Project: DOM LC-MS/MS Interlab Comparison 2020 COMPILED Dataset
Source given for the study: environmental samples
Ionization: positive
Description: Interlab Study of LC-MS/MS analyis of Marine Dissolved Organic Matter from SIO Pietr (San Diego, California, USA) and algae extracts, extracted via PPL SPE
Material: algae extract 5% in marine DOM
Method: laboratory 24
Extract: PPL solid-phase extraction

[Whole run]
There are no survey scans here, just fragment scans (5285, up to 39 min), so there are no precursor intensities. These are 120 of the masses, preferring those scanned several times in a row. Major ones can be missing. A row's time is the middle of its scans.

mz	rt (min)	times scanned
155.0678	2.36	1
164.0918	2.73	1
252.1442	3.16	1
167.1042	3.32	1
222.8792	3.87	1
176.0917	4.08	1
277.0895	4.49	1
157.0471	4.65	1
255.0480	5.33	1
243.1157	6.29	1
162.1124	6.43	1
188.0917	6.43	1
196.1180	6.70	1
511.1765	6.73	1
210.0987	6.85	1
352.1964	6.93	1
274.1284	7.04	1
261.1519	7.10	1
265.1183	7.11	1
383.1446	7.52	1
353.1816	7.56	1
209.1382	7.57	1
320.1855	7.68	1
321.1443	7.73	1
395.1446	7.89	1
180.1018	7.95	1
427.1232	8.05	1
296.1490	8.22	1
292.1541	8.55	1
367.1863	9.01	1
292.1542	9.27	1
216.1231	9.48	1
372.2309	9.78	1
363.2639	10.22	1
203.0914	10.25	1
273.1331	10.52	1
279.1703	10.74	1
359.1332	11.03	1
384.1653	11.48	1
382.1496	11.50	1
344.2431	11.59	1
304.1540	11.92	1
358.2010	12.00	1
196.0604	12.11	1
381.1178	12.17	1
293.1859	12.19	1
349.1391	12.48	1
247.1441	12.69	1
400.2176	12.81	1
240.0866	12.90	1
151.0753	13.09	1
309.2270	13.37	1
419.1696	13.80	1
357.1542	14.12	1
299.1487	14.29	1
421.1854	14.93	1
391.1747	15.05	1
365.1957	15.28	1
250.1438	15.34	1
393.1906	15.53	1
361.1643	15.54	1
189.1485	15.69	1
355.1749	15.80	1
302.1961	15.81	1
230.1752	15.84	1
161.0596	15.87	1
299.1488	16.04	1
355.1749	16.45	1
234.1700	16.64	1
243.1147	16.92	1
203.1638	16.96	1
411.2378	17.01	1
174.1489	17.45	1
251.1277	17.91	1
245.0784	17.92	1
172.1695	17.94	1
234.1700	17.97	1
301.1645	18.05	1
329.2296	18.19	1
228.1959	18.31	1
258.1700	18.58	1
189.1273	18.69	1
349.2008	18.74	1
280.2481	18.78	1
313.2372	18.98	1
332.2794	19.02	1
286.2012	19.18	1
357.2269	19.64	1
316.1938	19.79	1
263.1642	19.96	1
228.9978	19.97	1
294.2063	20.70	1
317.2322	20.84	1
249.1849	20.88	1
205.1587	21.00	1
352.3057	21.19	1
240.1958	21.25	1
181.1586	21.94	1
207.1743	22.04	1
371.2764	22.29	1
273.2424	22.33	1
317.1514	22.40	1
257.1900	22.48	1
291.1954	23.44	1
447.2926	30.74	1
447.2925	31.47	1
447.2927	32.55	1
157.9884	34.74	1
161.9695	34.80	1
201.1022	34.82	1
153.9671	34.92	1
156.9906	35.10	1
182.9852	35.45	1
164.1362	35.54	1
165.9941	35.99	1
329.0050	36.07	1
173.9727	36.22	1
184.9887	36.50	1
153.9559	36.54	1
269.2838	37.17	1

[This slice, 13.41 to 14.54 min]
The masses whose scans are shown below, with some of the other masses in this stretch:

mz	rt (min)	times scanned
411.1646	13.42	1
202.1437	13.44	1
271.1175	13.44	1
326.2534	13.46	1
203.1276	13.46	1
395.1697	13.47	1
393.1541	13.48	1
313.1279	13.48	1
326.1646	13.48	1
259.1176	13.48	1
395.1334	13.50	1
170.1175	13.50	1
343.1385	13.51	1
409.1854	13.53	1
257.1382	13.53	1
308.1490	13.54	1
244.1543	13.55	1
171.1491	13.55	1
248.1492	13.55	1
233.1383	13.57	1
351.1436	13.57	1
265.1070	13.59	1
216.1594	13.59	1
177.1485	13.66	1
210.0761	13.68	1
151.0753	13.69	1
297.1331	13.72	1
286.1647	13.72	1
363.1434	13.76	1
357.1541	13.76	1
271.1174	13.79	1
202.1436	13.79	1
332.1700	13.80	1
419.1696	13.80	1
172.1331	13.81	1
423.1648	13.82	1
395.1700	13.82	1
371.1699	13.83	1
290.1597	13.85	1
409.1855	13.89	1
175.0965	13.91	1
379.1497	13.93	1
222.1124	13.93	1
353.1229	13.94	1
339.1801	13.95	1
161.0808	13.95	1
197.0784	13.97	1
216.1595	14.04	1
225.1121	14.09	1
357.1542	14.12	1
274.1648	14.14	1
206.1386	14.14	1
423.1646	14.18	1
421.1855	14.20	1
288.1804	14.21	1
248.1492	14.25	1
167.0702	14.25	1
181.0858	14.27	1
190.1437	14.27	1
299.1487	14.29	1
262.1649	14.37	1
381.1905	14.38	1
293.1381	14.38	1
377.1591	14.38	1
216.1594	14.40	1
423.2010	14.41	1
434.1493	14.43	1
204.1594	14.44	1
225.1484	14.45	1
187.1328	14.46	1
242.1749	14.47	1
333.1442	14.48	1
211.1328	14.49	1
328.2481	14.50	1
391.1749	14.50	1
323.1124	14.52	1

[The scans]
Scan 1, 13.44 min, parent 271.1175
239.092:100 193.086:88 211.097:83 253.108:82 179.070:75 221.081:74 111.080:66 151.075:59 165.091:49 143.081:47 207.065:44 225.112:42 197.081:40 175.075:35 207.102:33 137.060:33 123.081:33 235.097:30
Composition C13H19O6+; not identified further. (p = 1.00).
Assigned peaks:
253.108 C13H17O5+
239.092 C12H15O5+
235.097 C13H15O4+
225.112 C12H17O4+
221.081 C12H13O4+
211.097 C11H15O4+
207.102 C12H15O3+
207.065 C11H11O4+
197.081 C10H13O4+
193.086 C11H13O3+
179.070 C10H11O3+
175.075 C11H11O2+
165.091 C10H13O2+
151.075 C9H11O2+
137.060 C8H9O2+
123.081 C8H11O+
111.080 C7H11O+

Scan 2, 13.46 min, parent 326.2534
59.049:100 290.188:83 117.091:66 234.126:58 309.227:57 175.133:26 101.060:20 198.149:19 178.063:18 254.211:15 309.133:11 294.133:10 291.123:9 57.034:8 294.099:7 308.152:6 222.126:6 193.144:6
[M+NH4]+ of C15H32O6; a weak lead is PPG (5), CC(O)COC(C)COC(C)COC(C)COC(C)CO or something close to it. (p = 0.51).
Assigned peaks:
309.227 C15H33O6+
254.211 C15H28NO2+
193.144 C9H21O4+
175.133 C9H19O3+
117.091 C6H13O2+
101.060 C5H9O2+
59.049 C3H7O+
57.034 C3H5O+

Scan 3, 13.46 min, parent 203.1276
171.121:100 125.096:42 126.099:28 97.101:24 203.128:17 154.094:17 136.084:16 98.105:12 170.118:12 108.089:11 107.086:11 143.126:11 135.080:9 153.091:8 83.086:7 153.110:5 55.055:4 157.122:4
Composition C10H19O4+; not identified further. Some main peaks are unassigned, so the spectrum may be mixed.

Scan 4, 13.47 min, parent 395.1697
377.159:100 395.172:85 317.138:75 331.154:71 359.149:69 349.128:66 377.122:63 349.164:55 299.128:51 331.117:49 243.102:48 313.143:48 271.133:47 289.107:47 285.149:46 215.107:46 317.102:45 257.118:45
Ion C20H27O8+, likely [M+H]+ of C20H26O8; structure open. (p = 0.94).
Assigned peaks:
395.172 precursor
377.159 C20H25O7+
359.149 C20H23O6+
349.164 C19H25O6+
349.128 C18H21O7+
331.154 C19H23O5+
331.117 C18H19O6+
317.138 C18H21O5+
317.102 C17H17O6+
313.143 C19H21O4+
299.128 C18H19O4+
289.107 C16H17O5+
285.149 C18H21O3+
271.133 C17H19O3+
257.118 C16H17O3+
243.102 C15H15O3+
215.107 C14H15O2+

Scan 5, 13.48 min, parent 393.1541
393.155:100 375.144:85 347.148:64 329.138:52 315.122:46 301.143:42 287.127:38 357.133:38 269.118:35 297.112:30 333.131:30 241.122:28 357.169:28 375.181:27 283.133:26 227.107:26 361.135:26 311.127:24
Composition C20H25O8+; not identified further. (p = 1.00).
Assigned peaks:
393.155 precursor
375.144 C20H23O7+
357.133 C20H21O6+
347.148 C19H23O6+
329.138 C19H21O5+
315.122 C18H19O5+
311.127 C19H19O4+
301.143 C18H21O4+
297.112 C18H17O4+
287.127 C17H19O4+
283.133 C18H19O3+
269.118 C17H17O3+
241.122 C16H17O2+
227.107 C15H15O2+

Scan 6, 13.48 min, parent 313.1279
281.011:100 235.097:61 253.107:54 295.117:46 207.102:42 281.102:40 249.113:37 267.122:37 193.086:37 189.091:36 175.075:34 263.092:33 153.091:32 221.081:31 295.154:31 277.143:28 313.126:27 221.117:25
Ion C15H21O7+, likely [M+H]+ of C15H20O7; structure open. (p = 0.91).
Assigned peaks:
313.126 precursor
295.117 C15H19O6+
281.102 C14H17O6+
267.122 C14H19O5+
263.092 C14H15O5+
253.107 C13H17O5+
249.113 C14H17O4+
235.097 C13H15O4+
221.117 C13H17O3+
221.081 C12H13O4+
207.102 C12H15O3+
193.086 C11H13O3+
189.091 C12H13O2+
175.075 C11H11O2+
153.091 C9H13O2+

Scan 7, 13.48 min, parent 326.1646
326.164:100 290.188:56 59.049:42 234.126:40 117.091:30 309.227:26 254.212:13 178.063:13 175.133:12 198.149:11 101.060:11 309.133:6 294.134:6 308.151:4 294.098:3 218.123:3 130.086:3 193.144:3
Probably not a sample metabolite as such: calcium adduct ion, CaC15H28NO4+. (p = 0.50)

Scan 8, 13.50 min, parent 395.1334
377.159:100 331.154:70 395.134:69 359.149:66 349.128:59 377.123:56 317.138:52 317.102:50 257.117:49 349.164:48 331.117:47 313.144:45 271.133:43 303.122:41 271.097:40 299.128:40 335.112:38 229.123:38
Ion C19H23O9+, likely [M+H]+ of C19H22O9; structure open. (p = 0.92).
Assigned peaks:
395.134 precursor
377.123 C19H21O8+
349.128 C18H21O7+
335.112 C17H19O7+
317.138 C18H21O5+
317.102 C17H17O6+
299.128 C18H19O4+
271.133 C17H19O3+
271.097 C16H15O4+
257.117 C16H17O3+
229.123 C15H17O2+

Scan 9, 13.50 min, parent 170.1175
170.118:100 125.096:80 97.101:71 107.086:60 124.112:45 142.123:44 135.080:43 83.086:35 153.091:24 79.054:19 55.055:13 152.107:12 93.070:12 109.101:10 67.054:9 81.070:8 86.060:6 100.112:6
Composition C9H16NO2+; not identified further. Possibly formed in the source. (p = 1.00).
Assigned peaks:
170.118 precursor
153.091 C9H13O2+
152.107 C9H14NO+
142.123 C8H16NO+
135.080 C9H11O+
125.096 C8H13O+
124.112 C8H14N+
109.101 C8H13+
107.086 C8H11+
100.112 C6H14N+
97.101 C7H13+
93.070 C7H9+
86.060 C4H8NO+
83.086 C6H11+
81.070 C6H9+
79.054 C6H7+
67.054 C5H7+
55.055 C4H7+

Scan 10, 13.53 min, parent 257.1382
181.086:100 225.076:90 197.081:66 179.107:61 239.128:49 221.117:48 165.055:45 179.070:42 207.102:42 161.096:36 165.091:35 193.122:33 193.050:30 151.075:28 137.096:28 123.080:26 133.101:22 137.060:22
Ion C13H21O5+, likely [M+H]+ of C13H20O5; structure open. (p = 0.86).
Assigned peaks:
239.128 C13H19O4+
221.117 C13H17O3+
207.102 C12H15O3+
197.081 C10H13O4+
193.122 C12H17O2+
181.086 C10H13O3+
179.107 C11H15O2+
179.070 C10H11O3+
165.091 C10H13O2+
161.096 C11H13O+
151.075 C9H11O2+
137.096 C9H13O+
137.060 C8H9O2+
133.101 C10H13+
123.080 C8H11O+

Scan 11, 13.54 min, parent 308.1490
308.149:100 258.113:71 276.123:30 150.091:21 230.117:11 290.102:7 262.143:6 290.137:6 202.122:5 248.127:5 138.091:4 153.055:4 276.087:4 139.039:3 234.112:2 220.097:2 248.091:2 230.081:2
Ion C16H22NO5+, likely [M+H]+ of C16H21NO5; structure open. (p = 0.91).
Assigned peaks:
308.149 precursor
276.123 C15H18NO4+
262.143 C15H20NO3+
258.113 C15H16NO3+
230.117 C14H16NO2+
202.122 C13H16NO+
153.055 C8H9O3+
150.091 C9H12NO+
138.091 C8H12NO+

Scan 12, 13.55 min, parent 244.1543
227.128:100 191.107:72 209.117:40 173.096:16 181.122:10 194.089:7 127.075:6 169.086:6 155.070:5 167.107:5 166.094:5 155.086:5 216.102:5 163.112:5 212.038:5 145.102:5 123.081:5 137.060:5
Composition C12H22NO4+; not identified further. (p = 1.00).
Assigned peaks:
227.128 C12H19O4+
209.117 C12H17O3+
191.107 C12H15O2+
181.122 C11H17O2+
173.096 C12H13O+
169.086 C9H13O3+
167.107 C10H15O2+
163.112 C11H15O+
155.086 C12H11+
155.070 C8H11O3+
145.102 C11H13+
127.075 C7H11O2+
123.081 C8H11O+

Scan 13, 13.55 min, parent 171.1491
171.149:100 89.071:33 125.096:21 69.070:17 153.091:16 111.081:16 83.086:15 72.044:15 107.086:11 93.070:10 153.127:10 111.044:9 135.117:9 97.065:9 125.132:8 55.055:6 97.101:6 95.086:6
Ion C9H19N2O+, likely [M+H]+ of C9H18N2O; structure open. (p = 0.98).
Assigned peaks:
171.149 precursor
125.096 C8H13O+
111.081 C7H11O+
107.086 C8H11+
97.101 C7H13+
97.065 C6H9O+
95.086 C7H11+
93.070 C7H9+
89.071 C3H9N2O+
83.086 C6H11+
72.044 C3H6NO+
69.070 C5H9+
55.055 C4H7+
Chance of each structure for C9H18N2O [M+H]+:
3-Cyclohexyl-1,1-dimethylurea, CN(C)C(=O)NC1CCCCC1 (0.22)
not listed (0.78)

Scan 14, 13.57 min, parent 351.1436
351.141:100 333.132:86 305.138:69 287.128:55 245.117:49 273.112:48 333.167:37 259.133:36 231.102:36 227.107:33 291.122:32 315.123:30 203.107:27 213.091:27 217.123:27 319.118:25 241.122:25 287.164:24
Losses from the precursor: H2O to 333.132, CH2O2 to 305.138, C2H4O2 to 291.122, CH2O2 + H2O to 287.128.

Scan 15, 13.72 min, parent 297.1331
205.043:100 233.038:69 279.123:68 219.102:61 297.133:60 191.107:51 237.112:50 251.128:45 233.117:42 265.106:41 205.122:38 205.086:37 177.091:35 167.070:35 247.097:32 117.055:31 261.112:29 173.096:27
Ion C15H21O6+, likely [M+H]+ of C15H20O6; structure open. (p = 0.92).
Assigned peaks:
297.133 precursor
279.123 C15H19O5+
265.106 C14H17O5+
261.112 C15H17O4+
251.128 C14H19O4+
247.097 C14H15O4+
237.112 C13H17O4+
233.117 C14H17O3+
219.102 C13H15O3+
205.122 C13H17O2+
205.086 C12H13O3+
191.107 C12H15O2+
177.091 C11H13O2+
173.096 C12H13O+
167.070 C9H11O3+
117.055 C5H9O3+

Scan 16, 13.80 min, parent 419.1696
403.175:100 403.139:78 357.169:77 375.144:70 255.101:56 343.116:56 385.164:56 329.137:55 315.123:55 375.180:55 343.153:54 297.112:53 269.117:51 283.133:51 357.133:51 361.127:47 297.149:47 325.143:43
Reads as metal adduct ion. A better scan would help confirm this. (p = 0.72)

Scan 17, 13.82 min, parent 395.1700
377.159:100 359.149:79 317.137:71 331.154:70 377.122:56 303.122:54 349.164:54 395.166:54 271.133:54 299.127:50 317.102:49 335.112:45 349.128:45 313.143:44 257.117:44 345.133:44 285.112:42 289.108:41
Losses from the precursor: H2O to 377.159, 2 H2O to 359.149, CH2O2 to 349.164, CH2O2 + H2O to 331.154.

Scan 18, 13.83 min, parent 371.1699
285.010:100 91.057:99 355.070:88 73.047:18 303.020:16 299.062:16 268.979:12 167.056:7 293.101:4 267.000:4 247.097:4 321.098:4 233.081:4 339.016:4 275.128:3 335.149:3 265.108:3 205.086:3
Reads as siloxane background ion. (p = 0.95)

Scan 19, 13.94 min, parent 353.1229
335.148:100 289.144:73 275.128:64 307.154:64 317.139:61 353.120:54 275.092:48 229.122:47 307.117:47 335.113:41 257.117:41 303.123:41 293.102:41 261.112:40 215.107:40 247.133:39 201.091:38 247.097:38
Losses from the precursor: H2O to 335.113, CH2O2 to 307.117, C2H4O2 to 293.102.

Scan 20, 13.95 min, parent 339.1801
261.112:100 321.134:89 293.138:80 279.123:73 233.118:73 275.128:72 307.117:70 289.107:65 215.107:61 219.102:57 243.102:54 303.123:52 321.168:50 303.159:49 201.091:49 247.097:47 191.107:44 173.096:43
Ion C18H27O6+, likely [M+H]+ of C18H26O6; structure open. (p = 0.85).
Assigned peaks:
303.159 C18H23O4+
293.138 C16H21O5+
279.123 C15H19O5+
275.128 C16H19O4+
261.112 C15H17O4+
243.102 C15H15O3+
233.118 C14H17O3+
219.102 C13H15O3+
191.107 C12H15O2+
173.096 C12H13O+

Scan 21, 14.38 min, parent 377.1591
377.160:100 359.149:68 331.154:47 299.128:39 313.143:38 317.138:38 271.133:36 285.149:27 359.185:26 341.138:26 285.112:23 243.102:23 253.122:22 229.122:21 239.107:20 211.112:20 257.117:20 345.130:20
Composition C20H25O7+; not identified further. (p = 1.00).
Assigned peaks:
377.160 precursor
359.149 C20H23O6+
341.138 C20H21O5+
331.154 C19H23O5+
317.138 C18H21O5+
313.143 C19H21O4+
299.128 C18H19O4+
285.149 C18H21O3+
285.112 C17H17O4+
271.133 C17H19O3+
257.117 C16H17O3+
253.122 C17H17O2+
243.102 C15H15O3+
239.107 C16H15O2+
229.122 C15H17O2+
211.112 C15H15O+

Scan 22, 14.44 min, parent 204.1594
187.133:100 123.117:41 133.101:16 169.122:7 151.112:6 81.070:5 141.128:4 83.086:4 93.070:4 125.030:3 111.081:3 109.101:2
Composition C10H22NO3+; not identified further. (p = 1.00).
Assigned peaks:
187.133 C10H19O3+
169.122 C10H17O2+
151.112 C10H15O+
141.128 C9H17O+
133.101 C10H13+
123.117 C9H15+
83.086 C6H11+
81.070 C6H9+

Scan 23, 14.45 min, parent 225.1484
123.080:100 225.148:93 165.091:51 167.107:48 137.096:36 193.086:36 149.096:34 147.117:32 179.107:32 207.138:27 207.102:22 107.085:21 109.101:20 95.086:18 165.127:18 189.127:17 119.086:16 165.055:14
Composition C13H21O3+; not identified further. (p = 1.00).
Assigned peaks:
225.148 precursor
207.138 C13H19O2+
189.127 C13H17O+
179.107 C11H15O2+
167.107 C10H15O2+
165.127 C11H17O+
165.091 C10H13O2+
149.096 C10H13O+
147.117 C11H15+
137.096 C9H13O+
123.080 C8H11O+
119.086 C9H11+
109.101 C8H13+
107.085 C8H11+
95.086 C7H11+

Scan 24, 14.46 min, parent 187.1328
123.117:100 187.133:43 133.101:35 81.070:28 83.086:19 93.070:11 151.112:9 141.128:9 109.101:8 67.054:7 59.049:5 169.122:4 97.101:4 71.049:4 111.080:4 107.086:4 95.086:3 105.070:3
Composition C10H19O3+; not identified further. (p = 1.00).
Assigned peaks:
187.133 precursor
169.122 C10H17O2+
151.112 C10H15O+
141.128 C9H17O+
133.101 C10H13+
123.117 C9H15+
109.101 C8H13+
97.101 C7H13+
93.070 C7H9+
83.086 C6H11+
81.070 C6H9+
67.054 C5H7+
59.049 C3H7O+

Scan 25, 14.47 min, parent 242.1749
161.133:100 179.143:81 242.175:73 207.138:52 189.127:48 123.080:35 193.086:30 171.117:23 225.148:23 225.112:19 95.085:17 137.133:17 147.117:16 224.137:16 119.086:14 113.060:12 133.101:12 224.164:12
Composition C13H24NO3+; not identified further. (p = 0.99).
Assigned peaks:
242.175 precursor
225.148 C13H21O3+
224.164 C13H22NO2+
207.138 C13H19O2+
189.127 C13H17O+
179.143 C12H19O+
171.117 C13H15+
161.133 C12H17+
147.117 C11H15+
137.133 C10H17+
133.101 C10H13+
123.080 C8H11O+
119.086 C9H11+
113.060 C6H9O2+
95.085 C7H11+

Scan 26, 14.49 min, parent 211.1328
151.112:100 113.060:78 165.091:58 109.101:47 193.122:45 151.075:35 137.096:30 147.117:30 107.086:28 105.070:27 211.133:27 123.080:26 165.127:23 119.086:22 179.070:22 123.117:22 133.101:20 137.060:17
Composition C12H19O3+; not identified further. (p = 1.00).
Assigned peaks:
211.133 precursor
193.122 C12H17O2+
165.127 C11H17O+
165.091 C10H13O2+
151.112 C10H15O+
151.075 C9H11O2+
147.117 C11H15+
137.096 C9H13O+
137.060 C8H9O2+
133.101 C10H13+
123.117 C9H15+
123.080 C8H11O+
119.086 C9H11+
113.060 C6H9O2+
109.101 C8H13+
107.086 C8H11+
105.070 C8H9+

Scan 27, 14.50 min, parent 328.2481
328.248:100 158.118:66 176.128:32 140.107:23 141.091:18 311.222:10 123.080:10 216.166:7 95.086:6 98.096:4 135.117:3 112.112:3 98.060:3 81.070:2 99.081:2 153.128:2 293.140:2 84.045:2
[M+H]+ of C18H33NO4; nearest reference C1CCCCC(=O)NC(CC(C)C)C(O)CC(=O)OC(C)CC1, or a close isomer.
Assigned peaks:
328.248 precursor
176.128 C8H18NO3+
158.118 C8H16NO2+
140.107 C8H14NO+
135.117 C10H15+
123.080 C8H11O+
112.112 C7H14N+

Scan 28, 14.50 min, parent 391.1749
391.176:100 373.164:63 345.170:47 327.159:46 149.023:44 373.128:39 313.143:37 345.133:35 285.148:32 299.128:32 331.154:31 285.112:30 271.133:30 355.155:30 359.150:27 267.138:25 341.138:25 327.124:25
Ion C21H27O7+, likely [M+H]+ of C21H26O7; structure open. (p = 0.86).
Assigned peaks:
391.176 precursor
373.164 C21H25O6+
359.150 C20H23O6+
355.155 C21H23O5+
345.170 C20H25O5+
345.133 C19H21O6+
341.138 C20H21O5+
331.154 C19H23O5+
327.159 C20H23O4+
313.143 C19H21O4+
299.128 C18H19O4+
285.148 C18H21O3+
285.112 C17H17O4+
271.133 C17H19O3+
267.138 C18H19O2+
149.023 C8H5O3+

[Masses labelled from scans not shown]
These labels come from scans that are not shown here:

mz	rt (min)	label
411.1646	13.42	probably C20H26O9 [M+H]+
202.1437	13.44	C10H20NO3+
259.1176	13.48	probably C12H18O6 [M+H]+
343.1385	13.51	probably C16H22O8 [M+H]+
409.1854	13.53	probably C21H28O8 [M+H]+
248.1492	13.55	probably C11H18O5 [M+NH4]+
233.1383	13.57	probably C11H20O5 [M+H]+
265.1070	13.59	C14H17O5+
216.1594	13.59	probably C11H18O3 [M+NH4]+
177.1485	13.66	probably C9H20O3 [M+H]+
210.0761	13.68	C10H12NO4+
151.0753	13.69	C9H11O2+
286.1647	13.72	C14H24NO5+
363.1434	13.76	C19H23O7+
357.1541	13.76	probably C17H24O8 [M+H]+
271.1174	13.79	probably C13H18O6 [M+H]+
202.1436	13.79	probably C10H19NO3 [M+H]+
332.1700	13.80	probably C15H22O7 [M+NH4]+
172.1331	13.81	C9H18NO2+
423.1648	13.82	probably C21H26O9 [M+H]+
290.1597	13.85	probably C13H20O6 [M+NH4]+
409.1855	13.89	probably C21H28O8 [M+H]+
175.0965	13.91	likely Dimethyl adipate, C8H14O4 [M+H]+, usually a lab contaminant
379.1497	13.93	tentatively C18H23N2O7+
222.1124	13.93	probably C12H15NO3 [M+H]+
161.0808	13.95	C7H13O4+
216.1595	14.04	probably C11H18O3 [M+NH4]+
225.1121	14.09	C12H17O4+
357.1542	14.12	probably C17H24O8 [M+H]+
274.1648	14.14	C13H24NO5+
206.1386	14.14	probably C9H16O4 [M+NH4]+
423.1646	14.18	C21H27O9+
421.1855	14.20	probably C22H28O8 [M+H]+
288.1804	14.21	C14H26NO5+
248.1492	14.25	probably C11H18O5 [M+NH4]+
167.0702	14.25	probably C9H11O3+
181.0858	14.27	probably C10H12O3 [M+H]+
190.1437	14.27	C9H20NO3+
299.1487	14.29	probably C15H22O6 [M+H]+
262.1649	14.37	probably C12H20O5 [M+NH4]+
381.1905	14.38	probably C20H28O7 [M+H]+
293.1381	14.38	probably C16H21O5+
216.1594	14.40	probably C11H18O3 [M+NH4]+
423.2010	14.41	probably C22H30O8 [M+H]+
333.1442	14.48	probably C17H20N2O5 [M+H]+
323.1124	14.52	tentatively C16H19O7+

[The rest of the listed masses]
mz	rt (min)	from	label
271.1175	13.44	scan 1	C13H19O6+
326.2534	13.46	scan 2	tentatively PPG (5) or an isomer, C15H32O6 [M+NH4]+, usually a lab contaminant
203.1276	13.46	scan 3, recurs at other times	probably C10H19O4+ (the spectrum may be mixed) (perhaps background, or a peak's tail)
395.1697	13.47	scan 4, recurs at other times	probably C20H26O8 [M+H]+ (perhaps background, or a peak's tail)
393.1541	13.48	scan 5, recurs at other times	C20H25O8+ (perhaps background, or a peak's tail)
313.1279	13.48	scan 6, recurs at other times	probably C15H20O7 [M+H]+ (perhaps background, or a peak's tail)
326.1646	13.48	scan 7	probably a calcium adduct ion
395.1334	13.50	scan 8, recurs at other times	probably C19H22O9 [M+H]+ (perhaps background, or a peak's tail)
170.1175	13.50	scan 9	C9H16NO2+
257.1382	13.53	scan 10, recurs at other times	probably C13H20O5 [M+H]+ (perhaps background, or a peak's tail)
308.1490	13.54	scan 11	probably C16H21NO5 [M+H]+
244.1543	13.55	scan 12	C12H22NO4+
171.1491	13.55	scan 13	probably C9H18N2O [M+H]+
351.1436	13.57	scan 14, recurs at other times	not assigned (perhaps background, or a peak's tail)
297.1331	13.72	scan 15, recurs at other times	probably C15H20O6 [M+H]+ (perhaps background, or a peak's tail)
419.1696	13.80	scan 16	probably a metal adduct ion
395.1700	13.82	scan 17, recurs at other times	not assigned (perhaps background, or a peak's tail)
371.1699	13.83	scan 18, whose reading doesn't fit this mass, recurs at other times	not assigned (perhaps background, or a peak's tail)
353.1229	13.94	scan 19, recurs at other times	not assigned (perhaps background, or a peak's tail)
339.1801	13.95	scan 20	probably C18H26O6 [M+H]+
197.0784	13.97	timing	probably [M+Na]+ of the molecule that gives 175.0965 (likely Dimethyl adipate), usually a lab contaminant
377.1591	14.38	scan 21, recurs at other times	C20H25O7+ (perhaps background, or a peak's tail)
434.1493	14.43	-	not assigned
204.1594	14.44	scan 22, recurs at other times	C10H22NO3+ (perhaps background, or a peak's tail)
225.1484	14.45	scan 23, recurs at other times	C13H21O3+ (perhaps background, or a peak's tail)
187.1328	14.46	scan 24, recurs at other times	C10H19O3+ (perhaps background, or a peak's tail)
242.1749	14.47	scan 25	C13H24NO3+
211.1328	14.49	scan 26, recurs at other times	C12H19O3+ (perhaps background, or a peak's tail)
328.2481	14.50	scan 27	tentatively CC(C)CC1NC(=O)CCCCCCCC(C)OC(=O)CC1O or an isomer, C18H33NO4 [M+H]+
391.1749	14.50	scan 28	probably C21H26O7 [M+H]+

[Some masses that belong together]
- At 13.91 min, 2 masses probably come from one molecule, likely Dimethyl adipate (C8H14O4), usually a lab contaminant: 175.0965 [M+H]+ and 197.0784 [M+Na]+.